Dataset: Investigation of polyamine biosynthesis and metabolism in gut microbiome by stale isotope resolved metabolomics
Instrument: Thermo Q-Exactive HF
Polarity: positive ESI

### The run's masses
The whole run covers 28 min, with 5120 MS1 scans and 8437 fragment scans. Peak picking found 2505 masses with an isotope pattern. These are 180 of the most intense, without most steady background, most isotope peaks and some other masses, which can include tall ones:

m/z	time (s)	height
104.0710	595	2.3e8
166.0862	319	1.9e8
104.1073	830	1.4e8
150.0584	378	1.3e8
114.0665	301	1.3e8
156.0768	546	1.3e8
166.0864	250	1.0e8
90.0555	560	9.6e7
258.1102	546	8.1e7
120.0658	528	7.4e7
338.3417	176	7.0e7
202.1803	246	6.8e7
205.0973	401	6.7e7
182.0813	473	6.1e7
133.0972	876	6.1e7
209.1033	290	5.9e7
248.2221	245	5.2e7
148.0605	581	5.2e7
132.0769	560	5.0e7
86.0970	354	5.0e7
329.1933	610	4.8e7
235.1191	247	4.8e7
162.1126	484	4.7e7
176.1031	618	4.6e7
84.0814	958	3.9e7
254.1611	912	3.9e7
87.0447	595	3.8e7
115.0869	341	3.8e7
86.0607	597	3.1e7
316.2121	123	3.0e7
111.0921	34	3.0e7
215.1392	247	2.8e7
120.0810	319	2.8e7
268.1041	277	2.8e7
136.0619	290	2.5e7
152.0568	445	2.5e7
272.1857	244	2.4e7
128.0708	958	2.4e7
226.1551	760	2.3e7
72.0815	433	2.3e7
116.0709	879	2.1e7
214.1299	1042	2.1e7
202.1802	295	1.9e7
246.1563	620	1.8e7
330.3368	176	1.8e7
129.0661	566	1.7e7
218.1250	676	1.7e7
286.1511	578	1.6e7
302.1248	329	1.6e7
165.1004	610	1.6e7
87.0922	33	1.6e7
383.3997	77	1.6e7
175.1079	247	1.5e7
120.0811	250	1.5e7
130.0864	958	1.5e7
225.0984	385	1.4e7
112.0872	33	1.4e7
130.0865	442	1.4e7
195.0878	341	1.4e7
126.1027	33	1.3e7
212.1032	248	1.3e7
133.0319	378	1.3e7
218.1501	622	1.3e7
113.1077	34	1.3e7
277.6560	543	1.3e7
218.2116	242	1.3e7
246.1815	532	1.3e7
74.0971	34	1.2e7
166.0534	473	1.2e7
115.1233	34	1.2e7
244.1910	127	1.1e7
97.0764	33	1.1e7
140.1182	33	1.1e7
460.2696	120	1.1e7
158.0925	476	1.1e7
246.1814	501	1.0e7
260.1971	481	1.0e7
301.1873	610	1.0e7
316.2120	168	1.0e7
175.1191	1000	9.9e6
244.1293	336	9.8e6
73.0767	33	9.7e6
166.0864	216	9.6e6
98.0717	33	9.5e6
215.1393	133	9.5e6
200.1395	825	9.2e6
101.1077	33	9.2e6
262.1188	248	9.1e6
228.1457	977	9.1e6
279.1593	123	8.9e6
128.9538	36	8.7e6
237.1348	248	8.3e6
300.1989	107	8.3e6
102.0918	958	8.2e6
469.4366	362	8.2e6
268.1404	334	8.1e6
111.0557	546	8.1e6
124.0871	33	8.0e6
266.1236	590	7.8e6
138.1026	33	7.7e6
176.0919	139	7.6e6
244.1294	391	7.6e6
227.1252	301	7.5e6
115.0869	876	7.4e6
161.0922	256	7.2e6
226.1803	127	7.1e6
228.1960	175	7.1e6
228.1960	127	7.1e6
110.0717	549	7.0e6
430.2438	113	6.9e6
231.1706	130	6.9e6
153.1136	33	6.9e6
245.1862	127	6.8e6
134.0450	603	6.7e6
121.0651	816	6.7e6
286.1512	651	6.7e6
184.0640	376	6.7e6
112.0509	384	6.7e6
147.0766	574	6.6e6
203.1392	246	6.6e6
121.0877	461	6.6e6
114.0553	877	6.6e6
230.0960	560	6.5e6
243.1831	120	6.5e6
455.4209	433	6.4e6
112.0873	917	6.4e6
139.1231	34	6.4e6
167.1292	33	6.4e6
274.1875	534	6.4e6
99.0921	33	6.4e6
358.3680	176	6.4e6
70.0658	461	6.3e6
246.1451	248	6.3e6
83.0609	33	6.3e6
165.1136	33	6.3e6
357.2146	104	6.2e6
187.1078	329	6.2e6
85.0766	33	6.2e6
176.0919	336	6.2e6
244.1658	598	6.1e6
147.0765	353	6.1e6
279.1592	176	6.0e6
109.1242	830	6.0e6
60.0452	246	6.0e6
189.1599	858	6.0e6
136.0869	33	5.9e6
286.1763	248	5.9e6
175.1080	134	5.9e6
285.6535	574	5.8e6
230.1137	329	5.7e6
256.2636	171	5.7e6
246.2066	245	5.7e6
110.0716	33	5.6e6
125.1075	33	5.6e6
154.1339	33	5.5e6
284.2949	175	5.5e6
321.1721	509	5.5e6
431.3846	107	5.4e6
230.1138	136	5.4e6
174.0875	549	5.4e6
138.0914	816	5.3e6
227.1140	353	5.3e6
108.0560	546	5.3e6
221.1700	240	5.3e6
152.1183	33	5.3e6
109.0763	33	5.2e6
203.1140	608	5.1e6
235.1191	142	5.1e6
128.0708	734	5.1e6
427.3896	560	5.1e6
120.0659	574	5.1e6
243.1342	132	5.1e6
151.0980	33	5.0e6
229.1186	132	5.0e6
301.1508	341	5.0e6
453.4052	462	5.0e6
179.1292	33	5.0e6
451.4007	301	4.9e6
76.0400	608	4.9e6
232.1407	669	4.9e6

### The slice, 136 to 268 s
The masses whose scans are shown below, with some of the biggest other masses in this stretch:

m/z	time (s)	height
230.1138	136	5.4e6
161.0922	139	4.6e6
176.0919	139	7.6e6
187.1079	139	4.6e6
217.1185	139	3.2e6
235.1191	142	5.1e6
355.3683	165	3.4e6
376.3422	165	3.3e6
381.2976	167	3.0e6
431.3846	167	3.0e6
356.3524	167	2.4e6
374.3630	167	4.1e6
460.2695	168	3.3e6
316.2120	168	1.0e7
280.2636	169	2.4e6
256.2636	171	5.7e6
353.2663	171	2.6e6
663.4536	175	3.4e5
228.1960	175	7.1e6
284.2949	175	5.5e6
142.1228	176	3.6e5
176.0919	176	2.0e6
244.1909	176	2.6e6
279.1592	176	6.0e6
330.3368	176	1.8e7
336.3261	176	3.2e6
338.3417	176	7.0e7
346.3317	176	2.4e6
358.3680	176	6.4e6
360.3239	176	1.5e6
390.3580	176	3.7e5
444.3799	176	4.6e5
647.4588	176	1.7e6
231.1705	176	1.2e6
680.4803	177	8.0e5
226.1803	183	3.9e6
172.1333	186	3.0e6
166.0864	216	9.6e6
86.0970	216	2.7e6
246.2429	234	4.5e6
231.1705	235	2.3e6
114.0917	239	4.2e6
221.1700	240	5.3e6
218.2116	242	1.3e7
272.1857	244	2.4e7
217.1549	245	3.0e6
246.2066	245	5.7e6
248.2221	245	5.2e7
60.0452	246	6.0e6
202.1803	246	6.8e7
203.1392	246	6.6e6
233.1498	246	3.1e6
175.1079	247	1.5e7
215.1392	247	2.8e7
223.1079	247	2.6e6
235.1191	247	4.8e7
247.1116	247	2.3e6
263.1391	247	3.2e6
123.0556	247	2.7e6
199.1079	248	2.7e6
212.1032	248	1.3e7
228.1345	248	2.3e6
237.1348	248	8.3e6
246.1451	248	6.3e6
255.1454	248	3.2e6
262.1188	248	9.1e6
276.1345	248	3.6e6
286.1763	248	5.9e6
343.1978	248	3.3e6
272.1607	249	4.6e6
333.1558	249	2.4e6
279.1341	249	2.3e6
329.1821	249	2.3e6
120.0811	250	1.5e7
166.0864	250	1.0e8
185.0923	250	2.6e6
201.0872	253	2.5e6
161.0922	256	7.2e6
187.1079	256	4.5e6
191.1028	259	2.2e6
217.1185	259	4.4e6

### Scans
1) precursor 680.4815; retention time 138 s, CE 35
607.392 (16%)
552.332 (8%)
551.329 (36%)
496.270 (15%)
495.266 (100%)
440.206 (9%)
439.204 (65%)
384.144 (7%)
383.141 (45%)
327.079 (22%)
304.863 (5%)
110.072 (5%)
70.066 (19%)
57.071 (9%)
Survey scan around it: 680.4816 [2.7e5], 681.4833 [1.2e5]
[M+NH4]+ of C42H63O4P, probably Tris(2,4-di-tert-butylphenyl)phosphate, CC(C)(C)c1ccc(OP(=O)(Oc2ccc(C(C)(C)C)cc2C(C)(C)C)Oc2ccc(C(C)(C)C)cc2C(C)(C)C)c(C(C)(C)C)c1. Confidence 0.83. Likely class: Organic phosphoric acids and derivatives.
Possible structures for C42H63O4P [M+NH4]+ (probability):
Tris(2,4-di-tert-butylphenyl)phosphate, CC(C)(C)c1ccc(OP(=O)(Oc2ccc(C(C)(C)C)cc2C(C)(C)C)Oc2ccc(C(C)(C)C)cc2C(C)(C)C)c(C(C)(C)C)c1 83%
something else 17%
Peaks:
m/z 57.071 C4H9+ (*C(C)(C)C)
m/z 327.079 C18H16O4P+
m/z 383.141 C22H24O4P+
m/z 439.204 C26H32O4P+
m/z 495.266 C30H40O4P+
m/z 551.329 C34H48O4P+
m/z 607.392 C38H56O4P+ (loss of C4H11N)

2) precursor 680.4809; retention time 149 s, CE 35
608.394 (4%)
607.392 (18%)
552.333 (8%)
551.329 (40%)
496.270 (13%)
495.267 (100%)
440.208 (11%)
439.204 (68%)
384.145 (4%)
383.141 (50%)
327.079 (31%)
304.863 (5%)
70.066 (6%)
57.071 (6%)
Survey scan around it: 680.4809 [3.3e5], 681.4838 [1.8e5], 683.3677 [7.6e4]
[M+NH4]+ of C42H63O4P, probably Tris(2,4-di-tert-butylphenyl)phosphate, CC(C)(C)c1ccc(OP(=O)(Oc2ccc(C(C)(C)C)cc2C(C)(C)C)Oc2ccc(C(C)(C)C)cc2C(C)(C)C)c(C(C)(C)C)c1. Confidence 0.84. Likely class: Organic phosphoric acids and derivatives.
Possible structures for C42H63O4P [M+NH4]+ (probability):
Tris(2,4-di-tert-butylphenyl)phosphate, CC(C)(C)c1ccc(OP(=O)(Oc2ccc(C(C)(C)C)cc2C(C)(C)C)Oc2ccc(C(C)(C)C)cc2C(C)(C)C)c(C(C)(C)C)c1 84%
something else 16%
Peaks:
m/z 57.071 C4H9+ (*C(C)(C)C)
m/z 327.079 C18H16O4P+
m/z 383.141 C22H24O4P+
m/z 439.204 C26H32O4P+
m/z 495.267 C30H40O4P+
m/z 551.329 C34H48O4P+
m/z 607.392 C38H56O4P+ (loss of C4H11N)

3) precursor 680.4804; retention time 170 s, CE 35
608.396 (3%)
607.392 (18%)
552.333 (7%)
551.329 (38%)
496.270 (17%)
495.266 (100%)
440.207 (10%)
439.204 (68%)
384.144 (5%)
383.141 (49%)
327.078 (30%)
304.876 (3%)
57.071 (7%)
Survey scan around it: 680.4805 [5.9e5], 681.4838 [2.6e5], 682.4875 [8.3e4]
[M+NH4]+ of C42H63O4P, probably Tris(2,4-di-tert-butylphenyl)phosphate, CC(C)(C)c1ccc(OP(=O)(Oc2ccc(C(C)(C)C)cc2C(C)(C)C)Oc2ccc(C(C)(C)C)cc2C(C)(C)C)c(C(C)(C)C)c1. Confidence 0.85. Likely class: Organic phosphoric acids and derivatives.
Possible structures for C42H63O4P [M+NH4]+ (probability):
Tris(2,4-di-tert-butylphenyl)phosphate, CC(C)(C)c1ccc(OP(=O)(Oc2ccc(C(C)(C)C)cc2C(C)(C)C)Oc2ccc(C(C)(C)C)cc2C(C)(C)C)c(C(C)(C)C)c1 85%
something else 15%
Peaks:
m/z 57.071 C4H9+ (*C(C)(C)C)
m/z 327.078 C18H16O4P+
m/z 383.141 C22H24O4P+
m/z 439.204 C26H32O4P+
m/z 495.266 C30H40O4P+
m/z 551.329 C34H48O4P+
m/z 607.392 C38H56O4P+ (loss of C4H11N)

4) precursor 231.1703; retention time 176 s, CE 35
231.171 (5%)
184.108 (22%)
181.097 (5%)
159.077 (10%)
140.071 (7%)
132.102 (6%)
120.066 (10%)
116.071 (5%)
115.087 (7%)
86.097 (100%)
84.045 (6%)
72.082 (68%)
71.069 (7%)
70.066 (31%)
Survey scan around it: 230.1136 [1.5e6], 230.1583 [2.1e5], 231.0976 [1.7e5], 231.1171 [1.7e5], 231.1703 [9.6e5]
Likely formula C11H22N2O3 ([M+H]+, ion C11H23N2O3+). Confidence 0.93. Likely class: Carboxylic acids and derivatives.
Peaks:
m/z 70.066 C4H8N+
m/z 72.082 C4H10N+
m/z 84.045 C4H6NO+
m/z 86.097 C5H12N+
m/z 115.087 C5H11N2O+
m/z 116.071 C5H10NO2+
m/z 120.066 C4H10NO3+
m/z 132.102 C6H14NO2+ (loss of C5H9NO)
m/z 159.077 C6H11N2O3+ (loss of C5H12)
m/z 231.171 C11H23N2O3+ precursor

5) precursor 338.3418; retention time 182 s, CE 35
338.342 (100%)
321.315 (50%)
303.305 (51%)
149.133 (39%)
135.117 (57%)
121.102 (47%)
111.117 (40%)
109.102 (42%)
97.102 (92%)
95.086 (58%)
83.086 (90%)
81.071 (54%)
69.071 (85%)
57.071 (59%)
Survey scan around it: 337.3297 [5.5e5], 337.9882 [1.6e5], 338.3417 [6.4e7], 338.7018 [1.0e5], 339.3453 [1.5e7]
Ion formula C22H44NO+; adduct and structure open. Confidence 1.00. Likely class: Fatty Acyls. Possibly formed in the source.
Peaks:
m/z 57.071 C4H9+
m/z 69.071 C5H9+
m/z 81.071 C6H9+
m/z 83.086 C6H11+
m/z 95.086 C7H11+
m/z 97.102 C7H13+
m/z 109.102 C8H13+
m/z 111.117 C8H15+
m/z 121.102 C9H13+
m/z 135.117 C10H15+
m/z 149.133 C11H17+
m/z 321.315 C22H41O+ (loss of NH3)
m/z 338.342 C22H44NO+ precursor

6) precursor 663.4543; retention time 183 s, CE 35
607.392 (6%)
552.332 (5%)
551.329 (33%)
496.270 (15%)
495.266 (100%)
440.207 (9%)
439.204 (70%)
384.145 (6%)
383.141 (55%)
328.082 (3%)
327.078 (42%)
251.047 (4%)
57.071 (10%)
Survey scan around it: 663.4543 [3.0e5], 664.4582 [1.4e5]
This mass peaks at the same time as that of scan 1, and together they fit one molecule, C42H63O4P, as [M+NH4]+ there and [M+H]+ here. [M+H]+ of C42H63O4P; probably Tris(2,4-di-tert-butylphenyl)phosphate, CC(C)(C)c1ccc(OP(=O)(Oc2ccc(C(C)(C)C)cc2C(C)(C)C)Oc2ccc(C(C)(C)C)cc2C(C)(C)C)c(C(C)(C)C)c1 or a near isomer. Confidence 0.78. Likely class: Organic phosphoric acids and derivatives.
Possible structures for C42H63O4P [M+H]+ (probability):
Tris(2,4-di-tert-butylphenyl)phosphate, CC(C)(C)c1ccc(OP(=O)(Oc2ccc(C(C)(C)C)cc2C(C)(C)C)Oc2ccc(C(C)(C)C)cc2C(C)(C)C)c(C(C)(C)C)c1 38%
tris(3,5-ditert-butylphenyl) phosphate, CC(C)(C)c1cc(OP(=O)(Oc2cc(C(C)(C)C)cc(C(C)(C)C)c2)Oc2cc(C(C)(C)C)cc(C(C)(C)C)c2)cc(C(C)(C)C)c1 5%
tris[2-(2,4,4-trimethylpentan-2-yl)phenyl] phosphate, CC(C)(C)CC(C)(C)c1ccccc1OP(=O)(Oc1ccccc1C(C)(C)CC(C)(C)C)Oc1ccccc1C(C)(C)CC(C)(C)C 5%
something else 52%
Peaks:
m/z 57.071 C4H9+
m/z 327.078 C18H16O4P+
m/z 383.141 C22H24O4P+
m/z 439.204 C26H32O4P+
m/z 495.266 C30H40O4P+
m/z 551.329 C34H48O4P+
m/z 607.392 C38H56O4P+ (loss of C4H8)

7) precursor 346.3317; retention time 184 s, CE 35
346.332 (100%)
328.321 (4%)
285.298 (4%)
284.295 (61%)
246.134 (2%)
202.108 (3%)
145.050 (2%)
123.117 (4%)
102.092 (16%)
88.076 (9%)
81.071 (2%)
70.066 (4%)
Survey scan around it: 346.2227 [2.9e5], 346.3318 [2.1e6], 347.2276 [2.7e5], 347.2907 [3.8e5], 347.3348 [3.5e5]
[M+H]+ of C20H43NO3; a weak lead is 2-[2-(2-hydroxyethoxy)ethyl-tetradecylamino]ethanol, CCCCCCCCCCCCCCN(CCO)CCOCCO or something close to it. Confidence 0.52.
Peaks:
m/z 70.066 C4H8N+
m/z 88.076 C4H10NO+
m/z 102.092 C5H12NO+
m/z 123.117 C9H15+
m/z 284.295 C18H38NO+ (loss of C2H6O2)
m/z 328.321 C20H42NO2+ (loss of H2O)
m/z 346.332 C20H44NO3+ precursor

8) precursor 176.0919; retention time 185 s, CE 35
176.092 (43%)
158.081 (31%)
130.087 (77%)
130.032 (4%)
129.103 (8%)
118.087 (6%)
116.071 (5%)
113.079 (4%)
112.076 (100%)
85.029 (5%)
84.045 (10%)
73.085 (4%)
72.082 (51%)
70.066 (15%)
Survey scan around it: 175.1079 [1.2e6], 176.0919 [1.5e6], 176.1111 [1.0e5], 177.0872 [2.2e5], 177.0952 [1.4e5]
Likely formula C7H13NO4 ([M+H]+, ion C7H14NO4+). Confidence 0.99. Likely class: Carboxylic acids and derivatives.
Peaks:
m/z 70.066 C4H8N+
m/z 72.082 C4H10N+
m/z 84.045 C4H6NO+ (loss of C3H8O3)
m/z 85.029 C4H5O2+ (loss of C3H9NO2)
m/z 112.076 C6H10NO+ (loss of CH2O2 + H2O)
m/z 116.071 C5H10NO2+ (loss of C2H4O2)
m/z 118.087 C5H12NO2+ (loss of C2H2O2)
m/z 130.087 C6H12NO2+ (loss of CH2O2)
m/z 158.081 C7H12NO3+ (loss of H2O)
m/z 176.092 C7H14NO4+ precursor

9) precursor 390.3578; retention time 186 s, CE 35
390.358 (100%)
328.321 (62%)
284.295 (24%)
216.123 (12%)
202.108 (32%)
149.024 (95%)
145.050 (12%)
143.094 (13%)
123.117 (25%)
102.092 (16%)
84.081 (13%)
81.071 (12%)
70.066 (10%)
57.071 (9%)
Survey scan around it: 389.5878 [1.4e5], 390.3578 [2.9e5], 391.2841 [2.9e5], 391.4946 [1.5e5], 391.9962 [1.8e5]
Small ions: 145.050 C6H9O4+, 123.117 C9H15+, 102.092 C5H12NO+, 84.081 C5H10N+, 81.071 C6H9+, 70.066 C4H8N+.

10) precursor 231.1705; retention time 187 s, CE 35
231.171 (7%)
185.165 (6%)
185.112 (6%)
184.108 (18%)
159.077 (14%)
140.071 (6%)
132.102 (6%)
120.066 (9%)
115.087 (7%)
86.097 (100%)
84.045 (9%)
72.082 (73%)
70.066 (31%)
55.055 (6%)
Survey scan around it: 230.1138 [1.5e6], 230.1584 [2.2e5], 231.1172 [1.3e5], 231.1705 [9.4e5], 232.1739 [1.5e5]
Likely formula C11H22N2O3 ([M+H]+, ion C11H23N2O3+). Confidence 0.92.
Peaks:
m/z 55.055 C4H7+
m/z 70.066 C4H8N+
m/z 72.082 C4H10N+
m/z 84.045 C4H6NO+
m/z 86.097 C5H12N+
m/z 115.087 C5H11N2O+
m/z 120.066 C4H10NO3+
m/z 132.102 C6H14NO2+ (loss of C5H9NO)
m/z 159.077 C6H11N2O3+ (loss of C5H12)
m/z 185.165 C10H21N2O+ (loss of CH2O2)
m/z 231.171 C11H23N2O3+ precursor

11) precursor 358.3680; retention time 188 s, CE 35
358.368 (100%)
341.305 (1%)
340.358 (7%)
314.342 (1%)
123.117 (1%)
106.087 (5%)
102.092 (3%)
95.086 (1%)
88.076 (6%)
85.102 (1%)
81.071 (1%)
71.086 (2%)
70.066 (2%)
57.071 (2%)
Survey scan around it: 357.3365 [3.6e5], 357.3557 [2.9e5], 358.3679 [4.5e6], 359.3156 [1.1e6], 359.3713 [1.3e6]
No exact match. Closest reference: Lauryldiethanolamine, CCCCCCCCCCCCN(CCO)CCO ([M+H]+ 274.2741), shifted by +84.0939 (+C6H12). Ion C22H48NO2+, neutral C22H47NO2. The formula is firmer than the structure.
Peaks:
m/z 57.071 C4H9+
m/z 70.066 C4H8N+
m/z 71.086 C5H11+
m/z 85.102 C6H13+
m/z 88.076 C4H10NO+
m/z 102.092 C5H12NO+
m/z 106.087 C4H12NO2+
m/z 314.342 C20H44NO+ (loss of C2H4O)
m/z 340.358 C22H46NO+ (loss of H2O)
m/z 358.368 C22H48NO2+ precursor

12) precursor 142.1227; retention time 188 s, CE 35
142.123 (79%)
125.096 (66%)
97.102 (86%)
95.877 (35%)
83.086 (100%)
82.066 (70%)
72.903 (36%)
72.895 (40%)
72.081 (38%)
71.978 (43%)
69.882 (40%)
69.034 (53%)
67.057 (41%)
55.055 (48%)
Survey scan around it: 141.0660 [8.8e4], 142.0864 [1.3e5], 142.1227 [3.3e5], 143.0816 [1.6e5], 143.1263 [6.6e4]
Ion formula C8H16NO+; adduct and structure open. Confidence 0.96.
Peaks:
m/z 55.055 C4H7+ (loss of C4H9NO)
m/z 69.034 C4H5O+ (loss of C4H11N)
m/z 72.081 C4H10N+ (loss of C4H6O)
m/z 82.066 C5H8N+ (loss of C3H8O)
m/z 83.086 C6H11+ (loss of C2H5NO)
m/z 97.102 C7H13+ (loss of CH3NO)
m/z 125.096 C8H13O+ (loss of NH3)
m/z 142.123 C8H16NO+ precursor

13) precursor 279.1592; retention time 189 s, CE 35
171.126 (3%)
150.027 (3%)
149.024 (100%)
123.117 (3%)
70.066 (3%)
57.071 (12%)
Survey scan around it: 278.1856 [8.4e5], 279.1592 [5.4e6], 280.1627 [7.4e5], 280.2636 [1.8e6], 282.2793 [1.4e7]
Likely formula C16H22O4 ([M+H]+, ion C16H23O4+). Confidence 0.98. Likely class: Benzene and substituted derivatives.
Peaks:
m/z 57.071 C4H9+
m/z 149.024 C8H5O3+

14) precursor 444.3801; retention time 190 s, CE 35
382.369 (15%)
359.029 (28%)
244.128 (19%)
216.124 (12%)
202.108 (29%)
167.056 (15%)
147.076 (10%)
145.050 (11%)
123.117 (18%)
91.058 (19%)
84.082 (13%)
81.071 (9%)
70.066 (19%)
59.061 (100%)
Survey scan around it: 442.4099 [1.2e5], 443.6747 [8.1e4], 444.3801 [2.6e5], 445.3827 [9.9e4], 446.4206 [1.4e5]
Small ions: 147.076 C5H11N2O3+, 145.050 C6H9O4+, 123.117 C9H15+, 84.082 C5H10N+, 81.071 C6H9+, 70.066 C4H8N+.

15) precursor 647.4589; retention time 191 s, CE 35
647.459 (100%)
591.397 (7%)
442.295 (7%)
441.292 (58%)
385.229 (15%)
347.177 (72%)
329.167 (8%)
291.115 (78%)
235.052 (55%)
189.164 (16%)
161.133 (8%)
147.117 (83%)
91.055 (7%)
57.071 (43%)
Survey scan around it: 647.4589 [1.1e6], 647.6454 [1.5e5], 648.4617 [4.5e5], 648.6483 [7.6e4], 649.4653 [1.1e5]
Tentatively Irgafos 168, CC(C)(C)c1ccc(OP(Oc2ccc(C(C)(C)C)cc2C(C)(C)C)Oc2ccc(C(C)(C)C)cc2C(C)(C)C)c(C(C)(C)C)c1 (C42H63O3P, [M+H]+).

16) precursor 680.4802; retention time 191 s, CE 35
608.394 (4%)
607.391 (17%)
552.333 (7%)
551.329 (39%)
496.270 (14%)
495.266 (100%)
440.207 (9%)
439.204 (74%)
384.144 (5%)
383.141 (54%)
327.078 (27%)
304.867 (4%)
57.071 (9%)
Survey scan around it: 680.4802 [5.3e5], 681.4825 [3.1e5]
[M+NH4]+ of C42H63O4P, probably Tris(2,4-di-tert-butylphenyl)phosphate, CC(C)(C)c1ccc(OP(=O)(Oc2ccc(C(C)(C)C)cc2C(C)(C)C)Oc2ccc(C(C)(C)C)cc2C(C)(C)C)c(C(C)(C)C)c1. Confidence 0.85.
Possible structures for C42H63O4P [M+NH4]+ (probability):
Tris(2,4-di-tert-butylphenyl)phosphate, CC(C)(C)c1ccc(OP(=O)(Oc2ccc(C(C)(C)C)cc2C(C)(C)C)Oc2ccc(C(C)(C)C)cc2C(C)(C)C)c(C(C)(C)C)c1 85%
something else 15%
Peaks:
m/z 57.071 C4H9+ (*C(C)(C)C)
m/z 327.078 C18H16O4P+
m/z 383.141 C22H24O4P+
m/z 439.204 C26H32O4P+
m/z 495.266 C30H40O4P+
m/z 551.329 C34H48O4P+
m/z 607.391 C38H56O4P+ (loss of C4H11N)

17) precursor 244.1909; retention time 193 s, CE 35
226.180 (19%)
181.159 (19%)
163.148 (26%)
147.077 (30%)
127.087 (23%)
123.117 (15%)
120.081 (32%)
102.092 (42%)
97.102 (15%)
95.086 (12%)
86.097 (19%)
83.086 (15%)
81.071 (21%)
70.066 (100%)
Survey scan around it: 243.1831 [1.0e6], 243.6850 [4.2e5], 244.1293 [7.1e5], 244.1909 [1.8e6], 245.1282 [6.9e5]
Ion formula probably C13H26NO3+. Confidence 0.70.
Peaks:
m/z 70.066 C4H8N+
m/z 81.071 C6H9+
m/z 83.086 C6H11+
m/z 86.097 C5H12N+
m/z 95.086 C7H11+
m/z 97.102 C7H13+
m/z 102.092 C5H12NO+
m/z 120.081 C8H10N+
m/z 123.117 C9H15+
m/z 163.148 C12H19+
m/z 181.159 C12H21O+ (loss of CH5NO2)
m/z 226.180 C13H24NO2+ (loss of H2O)

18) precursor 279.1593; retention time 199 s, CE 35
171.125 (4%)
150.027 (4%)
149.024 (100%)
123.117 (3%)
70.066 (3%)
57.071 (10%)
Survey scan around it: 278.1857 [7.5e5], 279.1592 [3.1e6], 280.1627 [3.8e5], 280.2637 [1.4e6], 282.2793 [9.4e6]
Likely formula C16H22O4 ([M+H]+, ion C16H23O4+). Confidence 0.98. Likely class: Benzene and substituted derivatives.
Peaks:
m/z 57.071 C4H9+
m/z 149.024 C8H5O3+

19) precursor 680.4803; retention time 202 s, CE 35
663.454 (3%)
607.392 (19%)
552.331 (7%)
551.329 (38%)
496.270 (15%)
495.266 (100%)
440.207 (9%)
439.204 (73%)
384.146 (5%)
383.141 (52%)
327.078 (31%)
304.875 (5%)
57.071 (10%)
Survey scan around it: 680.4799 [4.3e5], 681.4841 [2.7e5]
[M+NH4]+ of C42H63O4P, probably Tris(2,4-di-tert-butylphenyl)phosphate, CC(C)(C)c1ccc(OP(=O)(Oc2ccc(C(C)(C)C)cc2C(C)(C)C)Oc2ccc(C(C)(C)C)cc2C(C)(C)C)c(C(C)(C)C)c1. Confidence 0.84. Likely class: Organic phosphoric acids and derivatives.
Possible structures for C42H63O4P [M+NH4]+ (probability):
Tris(2,4-di-tert-butylphenyl)phosphate, CC(C)(C)c1ccc(OP(=O)(Oc2ccc(C(C)(C)C)cc2C(C)(C)C)Oc2ccc(C(C)(C)C)cc2C(C)(C)C)c(C(C)(C)C)c1 84%
something else 16%
Peaks:
m/z 57.071 C4H9+ (*C(C)(C)C)
m/z 327.078 C18H16O4P+
m/z 383.141 C22H24O4P+
m/z 439.204 C26H32O4P+
m/z 495.266 C30H40O4P+
m/z 551.329 C34H48O4P+
m/z 607.392 C38H56O4P+ (loss of C4H11N)

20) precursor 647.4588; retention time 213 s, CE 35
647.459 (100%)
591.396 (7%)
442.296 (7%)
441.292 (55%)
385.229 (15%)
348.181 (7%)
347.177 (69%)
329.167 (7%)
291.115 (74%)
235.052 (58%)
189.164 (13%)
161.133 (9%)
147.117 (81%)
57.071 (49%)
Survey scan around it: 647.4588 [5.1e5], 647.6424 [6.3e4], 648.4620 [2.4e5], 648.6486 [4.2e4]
Likely formula C42H63O3P ([M+H]+, ion C42H64O3P+). Confidence 0.94. Likely class: Benzene and substituted derivatives.
Peaks:
m/z 57.071 C4H9+
m/z 147.117 C11H15+
m/z 161.133 C12H17+
m/z 189.164 C14H21+
m/z 235.052 C12H12O3P+
m/z 291.115 C16H20O3P+
m/z 347.177 C20H28O3P+
m/z 647.459 C42H64O3P+ precursor

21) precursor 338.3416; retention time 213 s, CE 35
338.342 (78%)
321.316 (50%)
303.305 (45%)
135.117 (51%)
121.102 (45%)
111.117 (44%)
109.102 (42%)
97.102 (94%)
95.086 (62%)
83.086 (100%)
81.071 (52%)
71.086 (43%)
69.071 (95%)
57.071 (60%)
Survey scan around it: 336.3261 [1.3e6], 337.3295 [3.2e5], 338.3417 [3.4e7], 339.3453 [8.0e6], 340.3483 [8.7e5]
Ion formula C22H44NO+; adduct and structure open. Confidence 1.00. Likely class: Fatty Acyls.
Peaks:
m/z 57.071 C4H9+
m/z 69.071 C5H9+
m/z 71.086 C5H11+
m/z 81.071 C6H9+
m/z 83.086 C6H11+
m/z 95.086 C7H11+
m/z 97.102 C7H13+
m/z 109.102 C8H13+
m/z 111.117 C8H15+
m/z 121.102 C9H13+
m/z 135.117 C10H15+
m/z 303.305 C22H39+ (loss of H2O + NH3)
m/z 321.316 C22H41O+ (loss of NH3)
m/z 338.342 C22H44NO+ precursor

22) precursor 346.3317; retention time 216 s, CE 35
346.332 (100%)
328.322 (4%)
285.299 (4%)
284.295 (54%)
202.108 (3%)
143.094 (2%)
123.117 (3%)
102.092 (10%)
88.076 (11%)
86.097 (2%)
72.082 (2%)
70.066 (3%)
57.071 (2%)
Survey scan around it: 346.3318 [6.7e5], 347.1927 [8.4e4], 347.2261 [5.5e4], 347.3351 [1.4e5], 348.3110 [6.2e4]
Ion formula C20H44NO3+; adduct and structure open. Confidence 0.99.
Possible structures (probability):
2-[2-(2-hydroxyethoxy)ethyl-tetradecylamino]ethanol, CCCCCCCCCCCCCCN(CCO)CCOCCO as [M+H]+ 25%
Glycol stearate, CCCCCCCCCCCCCCCCCC(=O)OCCO as [M+NH4]+ 3%
something else 72%
Peaks:
m/z 70.066 C4H8N+
m/z 88.076 C4H10NO+
m/z 102.092 C5H12NO+
m/z 123.117 C9H15+
m/z 284.295 C18H38NO+ (loss of C2H6O2)
m/z 328.322 C20H42NO2+ (loss of H2O)
m/z 346.332 C20H44NO3+ precursor

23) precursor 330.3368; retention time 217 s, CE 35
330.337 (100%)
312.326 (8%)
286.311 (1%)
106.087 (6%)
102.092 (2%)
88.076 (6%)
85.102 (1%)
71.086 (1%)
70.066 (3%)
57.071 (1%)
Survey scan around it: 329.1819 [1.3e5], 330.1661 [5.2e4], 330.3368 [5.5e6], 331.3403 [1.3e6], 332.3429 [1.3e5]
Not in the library, but it fragments like Lauryldiethanolamine (CCCCCCCCCCCCN(CCO)CCO) offset by +56.0626 = +C4H8. Ion C20H44NO2+, neutral C20H43NO2. Most simply C4H8 more (longer chain), position undetermined. The link is tentative.
Peaks:
m/z 57.071 C4H9+
m/z 70.066 C4H8N+
m/z 71.086 C5H11+
m/z 85.102 C6H13+
m/z 88.076 C4H10NO+
m/z 102.092 C5H12NO+
m/z 106.087 C4H12NO2+
m/z 286.311 C18H40NO+ (loss of C2H4O)
m/z 312.326 C20H42NO+ (loss of H2O)
m/z 330.337 C20H44NO2+ precursor

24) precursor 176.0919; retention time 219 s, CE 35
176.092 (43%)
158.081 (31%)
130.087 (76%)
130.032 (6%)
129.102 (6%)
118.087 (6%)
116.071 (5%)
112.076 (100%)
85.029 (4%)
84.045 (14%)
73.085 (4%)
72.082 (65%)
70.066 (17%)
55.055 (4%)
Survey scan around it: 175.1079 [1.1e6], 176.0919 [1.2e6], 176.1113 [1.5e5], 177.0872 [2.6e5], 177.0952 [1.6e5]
Likely formula C7H13NO4 ([M+H]+, ion C7H14NO4+). Confidence 0.99. Likely class: Carboxylic acids and derivatives.
Peaks:
m/z 70.066 C4H8N+
m/z 72.082 C4H10N+
m/z 84.045 C4H6NO+ (loss of C3H8O3)
m/z 112.076 C6H10NO+ (loss of CH2O2 + H2O)
m/z 116.071 C5H10NO2+ (loss of C2H4O2)
m/z 118.087 C5H12NO2+ (loss of C2H2O2)
m/z 130.087 C6H12NO2+ (loss of CH2O2)
m/z 158.081 C7H12NO3+ (loss of H2O)
m/z 176.092 C7H14NO4+ precursor

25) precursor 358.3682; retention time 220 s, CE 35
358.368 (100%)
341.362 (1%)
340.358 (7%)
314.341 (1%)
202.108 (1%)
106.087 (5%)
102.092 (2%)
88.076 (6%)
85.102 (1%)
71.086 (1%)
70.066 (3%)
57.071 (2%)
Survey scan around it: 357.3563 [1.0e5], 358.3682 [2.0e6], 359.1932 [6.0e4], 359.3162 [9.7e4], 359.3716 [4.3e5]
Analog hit: Lauryldiethanolamine | CCCCCCCCCCCCN(CCO)CCO | [M+H]+ | delta +84.0939 | +C6H12. Ion C22H48NO2+, neutral C22H47NO2. Reads as C6H12 more (longer chain). Treat the relationship as a lead only.
Peaks:
m/z 57.071 C4H9+
m/z 70.066 C4H8N+
m/z 71.086 C5H11+
m/z 85.102 C6H13+
m/z 88.076 C4H10NO+
m/z 102.092 C5H12NO+
m/z 106.087 C4H12NO2+
m/z 340.358 C22H46NO+ (loss of H2O)
m/z 358.368 C22H48NO2+ precursor

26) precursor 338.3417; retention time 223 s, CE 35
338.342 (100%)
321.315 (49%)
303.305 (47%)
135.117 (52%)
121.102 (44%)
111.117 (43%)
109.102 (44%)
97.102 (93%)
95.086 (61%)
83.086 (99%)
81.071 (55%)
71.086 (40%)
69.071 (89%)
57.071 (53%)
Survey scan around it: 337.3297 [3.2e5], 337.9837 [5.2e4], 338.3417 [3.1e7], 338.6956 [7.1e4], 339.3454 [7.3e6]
Ion formula C22H44NO+; adduct and structure open. Confidence 1.00.
Peaks:
m/z 57.071 C4H9+
m/z 69.071 C5H9+
m/z 71.086 C5H11+
m/z 81.071 C6H9+
m/z 83.086 C6H11+
m/z 95.086 C7H11+
m/z 97.102 C7H13+
m/z 109.102 C8H13+
m/z 111.117 C8H15+
m/z 121.102 C9H13+
m/z 135.117 C10H15+
m/z 303.305 C22H39+ (loss of H2O + NH3)
m/z 321.315 C22H41O+ (loss of NH3)
m/z 338.342 C22H44NO+ precursor

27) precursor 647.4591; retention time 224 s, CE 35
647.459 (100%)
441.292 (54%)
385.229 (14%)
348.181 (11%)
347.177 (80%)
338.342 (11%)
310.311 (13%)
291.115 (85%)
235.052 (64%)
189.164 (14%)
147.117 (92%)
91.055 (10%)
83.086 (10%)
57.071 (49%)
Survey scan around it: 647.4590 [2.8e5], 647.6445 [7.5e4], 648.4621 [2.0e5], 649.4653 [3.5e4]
Likely formula C42H63O3P ([M+H]+, ion C42H64O3P+). Confidence 0.93. Likely class: Benzene and substituted derivatives.
Peaks:
m/z 57.071 C4H9+
m/z 83.086 C6H11+
m/z 91.055 C7H7+
m/z 147.117 C11H15+
m/z 189.164 C14H21+
m/z 235.052 C12H12O3P+
m/z 291.115 C16H20O3P+
m/z 347.177 C20H28O3P+
m/z 647.459 C42H64O3P+ precursor

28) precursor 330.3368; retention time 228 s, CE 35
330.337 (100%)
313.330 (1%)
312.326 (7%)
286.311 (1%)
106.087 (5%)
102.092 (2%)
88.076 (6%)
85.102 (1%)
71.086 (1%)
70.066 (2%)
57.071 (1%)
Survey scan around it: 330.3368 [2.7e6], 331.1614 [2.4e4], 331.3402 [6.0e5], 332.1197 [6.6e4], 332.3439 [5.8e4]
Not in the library, but it fragments like Lauryldiethanolamine (CCCCCCCCCCCCN(CCO)CCO) offset by +56.0626 = +C4H8. Formula C20H43NO2, [M+H]+. Probably C4H8 more (longer chain); the site is not known. The link is tentative.
Peaks:
m/z 57.071 C4H9+
m/z 70.066 C4H8N+
m/z 71.086 C5H11+
m/z 85.102 C6H13+
m/z 88.076 C4H10NO+
m/z 102.092 C5H12NO+
m/z 106.087 C4H12NO2+
m/z 286.311 C18H40NO+ (loss of C2H4O)
m/z 312.326 C20H42NO+ (loss of H2O)
m/z 330.337 C20H44NO2+ precursor

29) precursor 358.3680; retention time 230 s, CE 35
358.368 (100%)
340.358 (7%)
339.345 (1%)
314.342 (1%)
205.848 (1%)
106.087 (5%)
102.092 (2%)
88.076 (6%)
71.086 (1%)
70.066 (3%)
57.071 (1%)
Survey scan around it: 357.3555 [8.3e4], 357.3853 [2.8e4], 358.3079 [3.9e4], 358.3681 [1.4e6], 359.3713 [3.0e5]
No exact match. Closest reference: Lauryldiethanolamine, CCCCCCCCCCCCN(CCO)CCO ([M+H]+ 274.2741), shifted by +84.0939 (+C6H12). Ion C22H48NO2+, neutral C22H47NO2. Suggests C6H12 more (longer chain). The scaffold is a hypothesis.
Peaks:
m/z 57.071 C4H9+
m/z 70.066 C4H8N+
m/z 71.086 C5H11+
m/z 88.076 C4H10NO+
m/z 102.092 C5H12NO+
m/z 106.087 C4H12NO2+
m/z 314.342 C20H44NO+ (loss of C2H4O)
m/z 340.358 C22H46NO+ (loss of H2O)
m/z 358.368 C22H48NO2+ precursor

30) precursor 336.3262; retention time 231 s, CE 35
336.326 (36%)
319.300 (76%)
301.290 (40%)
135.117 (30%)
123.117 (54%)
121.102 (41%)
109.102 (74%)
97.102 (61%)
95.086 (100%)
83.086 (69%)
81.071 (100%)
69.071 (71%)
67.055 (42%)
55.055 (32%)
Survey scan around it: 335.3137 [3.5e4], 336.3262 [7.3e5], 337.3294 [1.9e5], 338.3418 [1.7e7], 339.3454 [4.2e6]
Likely formula C22H41NO ([M+H]+, ion C22H42NO+). Confidence 0.93.
Peaks:
m/z 55.055 C4H7+
m/z 67.055 C5H7+
m/z 69.071 C5H9+
m/z 81.071 C6H9+
m/z 83.086 C6H11+
m/z 95.086 C7H11+
m/z 97.102 C7H13+
m/z 109.102 C8H13+
m/z 121.102 C9H13+
m/z 123.117 C9H15+
m/z 135.117 C10H15+
m/z 301.290 C22H37+ (loss of H2O + NH3)
m/z 319.300 C22H39O+ (loss of NH3)
m/z 336.326 C22H42NO+ precursor

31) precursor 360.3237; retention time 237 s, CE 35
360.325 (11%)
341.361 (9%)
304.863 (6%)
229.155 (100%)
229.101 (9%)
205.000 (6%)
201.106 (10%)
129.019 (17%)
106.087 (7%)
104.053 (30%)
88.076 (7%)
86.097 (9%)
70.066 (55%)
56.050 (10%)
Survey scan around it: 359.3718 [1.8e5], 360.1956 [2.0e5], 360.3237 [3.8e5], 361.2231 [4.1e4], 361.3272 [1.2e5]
Ion formula C22H43NNaO+; adduct and structure open. This ion alone may not settle the call.

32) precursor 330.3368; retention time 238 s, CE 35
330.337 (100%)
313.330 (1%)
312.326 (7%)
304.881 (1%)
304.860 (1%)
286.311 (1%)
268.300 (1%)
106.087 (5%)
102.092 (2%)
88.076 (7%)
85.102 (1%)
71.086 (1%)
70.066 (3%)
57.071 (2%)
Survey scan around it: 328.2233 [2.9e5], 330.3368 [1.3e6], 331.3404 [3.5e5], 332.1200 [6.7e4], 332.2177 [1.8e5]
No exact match. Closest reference: Lauryldiethanolamine, CCCCCCCCCCCCN(CCO)CCO ([M+H]+ 274.2741), shifted by +56.0626 (+C4H8). Likely C20H43NO2, observed as [M+H]+. Probably C4H8 more (longer chain); the site is not known. The formula is firmer than the structure.
Peaks:
m/z 57.071 C4H9+
m/z 70.066 C4H8N+
m/z 71.086 C5H11+
m/z 85.102 C6H13+
m/z 88.076 C4H10NO+
m/z 102.092 C5H12NO+
m/z 106.087 C4H12NO2+
m/z 268.300 C18H38N+ (loss of C2H6O2)
m/z 286.311 C18H40NO+ (loss of C2H4O)
m/z 312.326 C20H42NO+ (loss of H2O)
m/z 330.337 C20H44NO2+ precursor

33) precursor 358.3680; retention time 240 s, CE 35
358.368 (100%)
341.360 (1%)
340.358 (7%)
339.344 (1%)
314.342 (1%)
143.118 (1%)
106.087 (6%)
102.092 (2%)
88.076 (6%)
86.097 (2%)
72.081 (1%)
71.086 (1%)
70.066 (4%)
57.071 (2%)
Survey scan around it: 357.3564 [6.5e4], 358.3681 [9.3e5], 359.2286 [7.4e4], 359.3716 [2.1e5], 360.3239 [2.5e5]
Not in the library, but it fragments like Lauryldiethanolamine (CCCCCCCCCCCCN(CCO)CCO) offset by +84.0939 = +C6H12. Likely C22H47NO2, observed as [M+H]+. The scaffold is a hypothesis.
Peaks:
m/z 57.071 C4H9+
m/z 70.066 C4H8N+
m/z 71.086 C5H11+
m/z 72.081 C4H10N+
m/z 88.076 C4H10NO+
m/z 102.092 C5H12NO+
m/z 106.087 C4H12NO2+
m/z 314.342 C20H44NO+ (loss of C2H4O)
m/z 340.358 C22H46NO+ (loss of H2O)
m/z 358.368 C22H48NO2+ precursor

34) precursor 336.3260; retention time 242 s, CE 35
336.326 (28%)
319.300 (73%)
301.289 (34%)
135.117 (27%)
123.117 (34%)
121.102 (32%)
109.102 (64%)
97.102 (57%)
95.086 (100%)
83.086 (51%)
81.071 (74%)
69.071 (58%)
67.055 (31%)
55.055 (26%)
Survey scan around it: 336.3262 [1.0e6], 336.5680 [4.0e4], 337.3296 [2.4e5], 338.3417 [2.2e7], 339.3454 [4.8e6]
Likely formula C22H41NO ([M+H]+, ion C22H42NO+). Confidence 0.93.
Peaks:
m/z 55.055 C4H7+
m/z 67.055 C5H7+
m/z 69.071 C5H9+
m/z 81.071 C6H9+
m/z 83.086 C6H11+
m/z 95.086 C7H11+
m/z 97.102 C7H13+
m/z 109.102 C8H13+
m/z 121.102 C9H13+
m/z 123.117 C9H15+
m/z 135.117 C10H15+
m/z 301.289 C22H37+ (loss of H2O + NH3)
m/z 319.300 C22H39O+ (loss of NH3)
m/z 336.326 C22H42NO+ precursor

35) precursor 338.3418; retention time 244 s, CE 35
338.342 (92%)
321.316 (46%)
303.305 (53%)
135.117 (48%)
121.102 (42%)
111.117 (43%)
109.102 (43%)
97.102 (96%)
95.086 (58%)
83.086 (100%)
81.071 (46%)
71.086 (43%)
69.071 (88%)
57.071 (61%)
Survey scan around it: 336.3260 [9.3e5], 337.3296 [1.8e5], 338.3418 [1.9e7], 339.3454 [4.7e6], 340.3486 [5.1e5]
Ion formula C22H44NO+; adduct and structure open. Confidence 1.00.
Peaks:
m/z 57.071 C4H9+
m/z 69.071 C5H9+
m/z 71.086 C5H11+
m/z 81.071 C6H9+
m/z 83.086 C6H11+
m/z 95.086 C7H11+
m/z 97.102 C7H13+
m/z 109.102 C8H13+
m/z 111.117 C8H15+
m/z 121.102 C9H13+
m/z 135.117 C10H15+
m/z 303.305 C22H39+ (loss of H2O + NH3)
m/z 321.316 C22H41O+ (loss of NH3)
m/z 338.342 C22H44NO+ precursor

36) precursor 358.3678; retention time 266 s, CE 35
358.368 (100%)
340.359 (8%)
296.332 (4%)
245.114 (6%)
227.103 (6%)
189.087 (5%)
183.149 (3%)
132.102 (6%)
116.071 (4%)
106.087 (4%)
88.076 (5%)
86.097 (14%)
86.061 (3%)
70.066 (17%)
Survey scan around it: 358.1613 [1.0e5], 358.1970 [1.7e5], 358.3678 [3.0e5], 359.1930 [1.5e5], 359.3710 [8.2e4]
Ion formula probably C22H48NO2+. Confidence 0.86.
Peaks:
m/z 296.332 C20H42N+ (loss of C2H6O2)
m/z 340.359 C22H46NO+ (loss of H2O)
m/z 358.368 C22H48NO2+ precursor

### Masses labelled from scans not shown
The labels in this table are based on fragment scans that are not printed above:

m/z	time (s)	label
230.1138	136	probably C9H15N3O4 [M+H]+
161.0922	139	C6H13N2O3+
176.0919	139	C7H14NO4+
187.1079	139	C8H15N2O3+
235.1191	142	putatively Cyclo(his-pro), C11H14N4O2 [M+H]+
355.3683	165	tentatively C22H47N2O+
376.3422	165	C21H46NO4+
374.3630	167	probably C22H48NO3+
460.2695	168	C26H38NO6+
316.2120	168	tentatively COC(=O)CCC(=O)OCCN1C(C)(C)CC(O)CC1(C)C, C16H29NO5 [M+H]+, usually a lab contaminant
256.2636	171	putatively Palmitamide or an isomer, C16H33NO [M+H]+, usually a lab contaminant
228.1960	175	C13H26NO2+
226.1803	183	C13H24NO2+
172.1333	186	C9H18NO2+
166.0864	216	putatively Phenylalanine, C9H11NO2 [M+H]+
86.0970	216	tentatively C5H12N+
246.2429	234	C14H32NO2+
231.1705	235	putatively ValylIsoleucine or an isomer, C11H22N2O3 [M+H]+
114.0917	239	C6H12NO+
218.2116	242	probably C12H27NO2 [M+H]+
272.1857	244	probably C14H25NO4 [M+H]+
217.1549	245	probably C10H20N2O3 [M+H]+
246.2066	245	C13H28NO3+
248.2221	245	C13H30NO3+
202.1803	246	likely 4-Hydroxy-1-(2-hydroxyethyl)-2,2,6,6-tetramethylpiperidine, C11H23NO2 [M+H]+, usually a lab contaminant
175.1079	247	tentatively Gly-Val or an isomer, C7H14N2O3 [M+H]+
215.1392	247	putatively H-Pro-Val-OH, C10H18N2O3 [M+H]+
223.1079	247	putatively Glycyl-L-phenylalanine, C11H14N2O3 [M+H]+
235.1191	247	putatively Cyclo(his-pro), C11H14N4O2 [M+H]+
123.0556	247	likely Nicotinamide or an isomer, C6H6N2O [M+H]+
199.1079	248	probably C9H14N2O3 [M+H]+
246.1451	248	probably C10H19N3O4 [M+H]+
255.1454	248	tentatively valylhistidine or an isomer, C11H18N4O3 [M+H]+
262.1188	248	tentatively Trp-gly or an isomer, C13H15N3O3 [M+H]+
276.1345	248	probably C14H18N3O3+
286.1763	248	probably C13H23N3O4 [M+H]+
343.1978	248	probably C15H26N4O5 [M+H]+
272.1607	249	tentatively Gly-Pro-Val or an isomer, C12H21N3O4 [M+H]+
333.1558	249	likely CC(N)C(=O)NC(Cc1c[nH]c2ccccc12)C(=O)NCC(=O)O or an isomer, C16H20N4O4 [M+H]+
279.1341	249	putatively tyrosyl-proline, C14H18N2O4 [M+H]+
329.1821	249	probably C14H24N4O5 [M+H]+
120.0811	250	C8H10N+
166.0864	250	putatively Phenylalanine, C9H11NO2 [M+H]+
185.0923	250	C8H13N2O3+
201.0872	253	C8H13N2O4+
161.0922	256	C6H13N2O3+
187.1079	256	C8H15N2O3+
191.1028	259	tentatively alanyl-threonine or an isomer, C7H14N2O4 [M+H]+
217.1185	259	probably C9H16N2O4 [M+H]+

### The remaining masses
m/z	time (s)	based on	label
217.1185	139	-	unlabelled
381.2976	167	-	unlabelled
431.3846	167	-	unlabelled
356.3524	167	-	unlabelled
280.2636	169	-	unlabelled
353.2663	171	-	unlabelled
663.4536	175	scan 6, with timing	probably [M+H]+ of the molecule that gives 680.4803 (likely Tris(2,4-di-tert-butylphenyl)phosphate), usually a lab contaminant
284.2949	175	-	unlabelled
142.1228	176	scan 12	C8H16NO+
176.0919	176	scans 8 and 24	probably C7H13NO4 [M+H]+
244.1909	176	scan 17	tentatively C13H26NO3+
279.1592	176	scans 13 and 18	probably C16H22O4 [M+H]+
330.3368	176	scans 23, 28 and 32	probably C20H43NO2 [M+H]+
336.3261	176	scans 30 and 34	probably C22H41NO [M+H]+
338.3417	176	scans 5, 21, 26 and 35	C22H44NO+
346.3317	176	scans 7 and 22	tentatively 2-[2-(2-hydroxyethoxy)ethyl-tetradecylamino]ethanol or an isomer, C20H43NO3 [M+H]+, usually a lab contaminant
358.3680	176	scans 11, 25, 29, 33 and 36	probably C22H47NO2 [M+H]+
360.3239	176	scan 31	probably C22H43NNaO+
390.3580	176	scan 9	unlabelled
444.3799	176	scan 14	unlabelled
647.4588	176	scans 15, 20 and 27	tentatively Irgafos 168, C42H63O3P [M+H]+, usually a lab contaminant
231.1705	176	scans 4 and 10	probably C11H22N2O3 [M+H]+
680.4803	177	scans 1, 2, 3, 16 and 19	likely Tris(2,4-di-tert-butylphenyl)phosphate, C42H63O4P [M+NH4]+, usually a lab contaminant
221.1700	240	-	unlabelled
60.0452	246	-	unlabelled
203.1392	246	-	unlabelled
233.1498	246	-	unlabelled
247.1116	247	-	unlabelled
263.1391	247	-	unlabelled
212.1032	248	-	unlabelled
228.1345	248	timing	probably [M+H-H2O]+ of the molecule that gives 246.1451 (C10H19N3O4)
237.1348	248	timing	probably [M+H-H2O]+ of the molecule that gives 255.1454 (tentatively valylhistidine or an isomer)

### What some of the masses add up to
- At 177 s, 2 masses probably come from one molecule, likely Tris(2,4-di-tert-butylphenyl)phosphate (C42H63O4P), usually a lab contaminant: 680.4803 [M+NH4]+ and 663.4536 [M+H]+.
- At 248 s, 2 masses probably come from one molecule, tentatively valylhistidine or an isomer (C11H18N4O3): 255.1454 [M+H]+ and 237.1348 [M+H-H2O]+.
- At 248 s, 2 masses probably come from one molecule, C10H19N3O4: 246.1451 [M+H]+ and 228.1345 [M+H-H2O]+.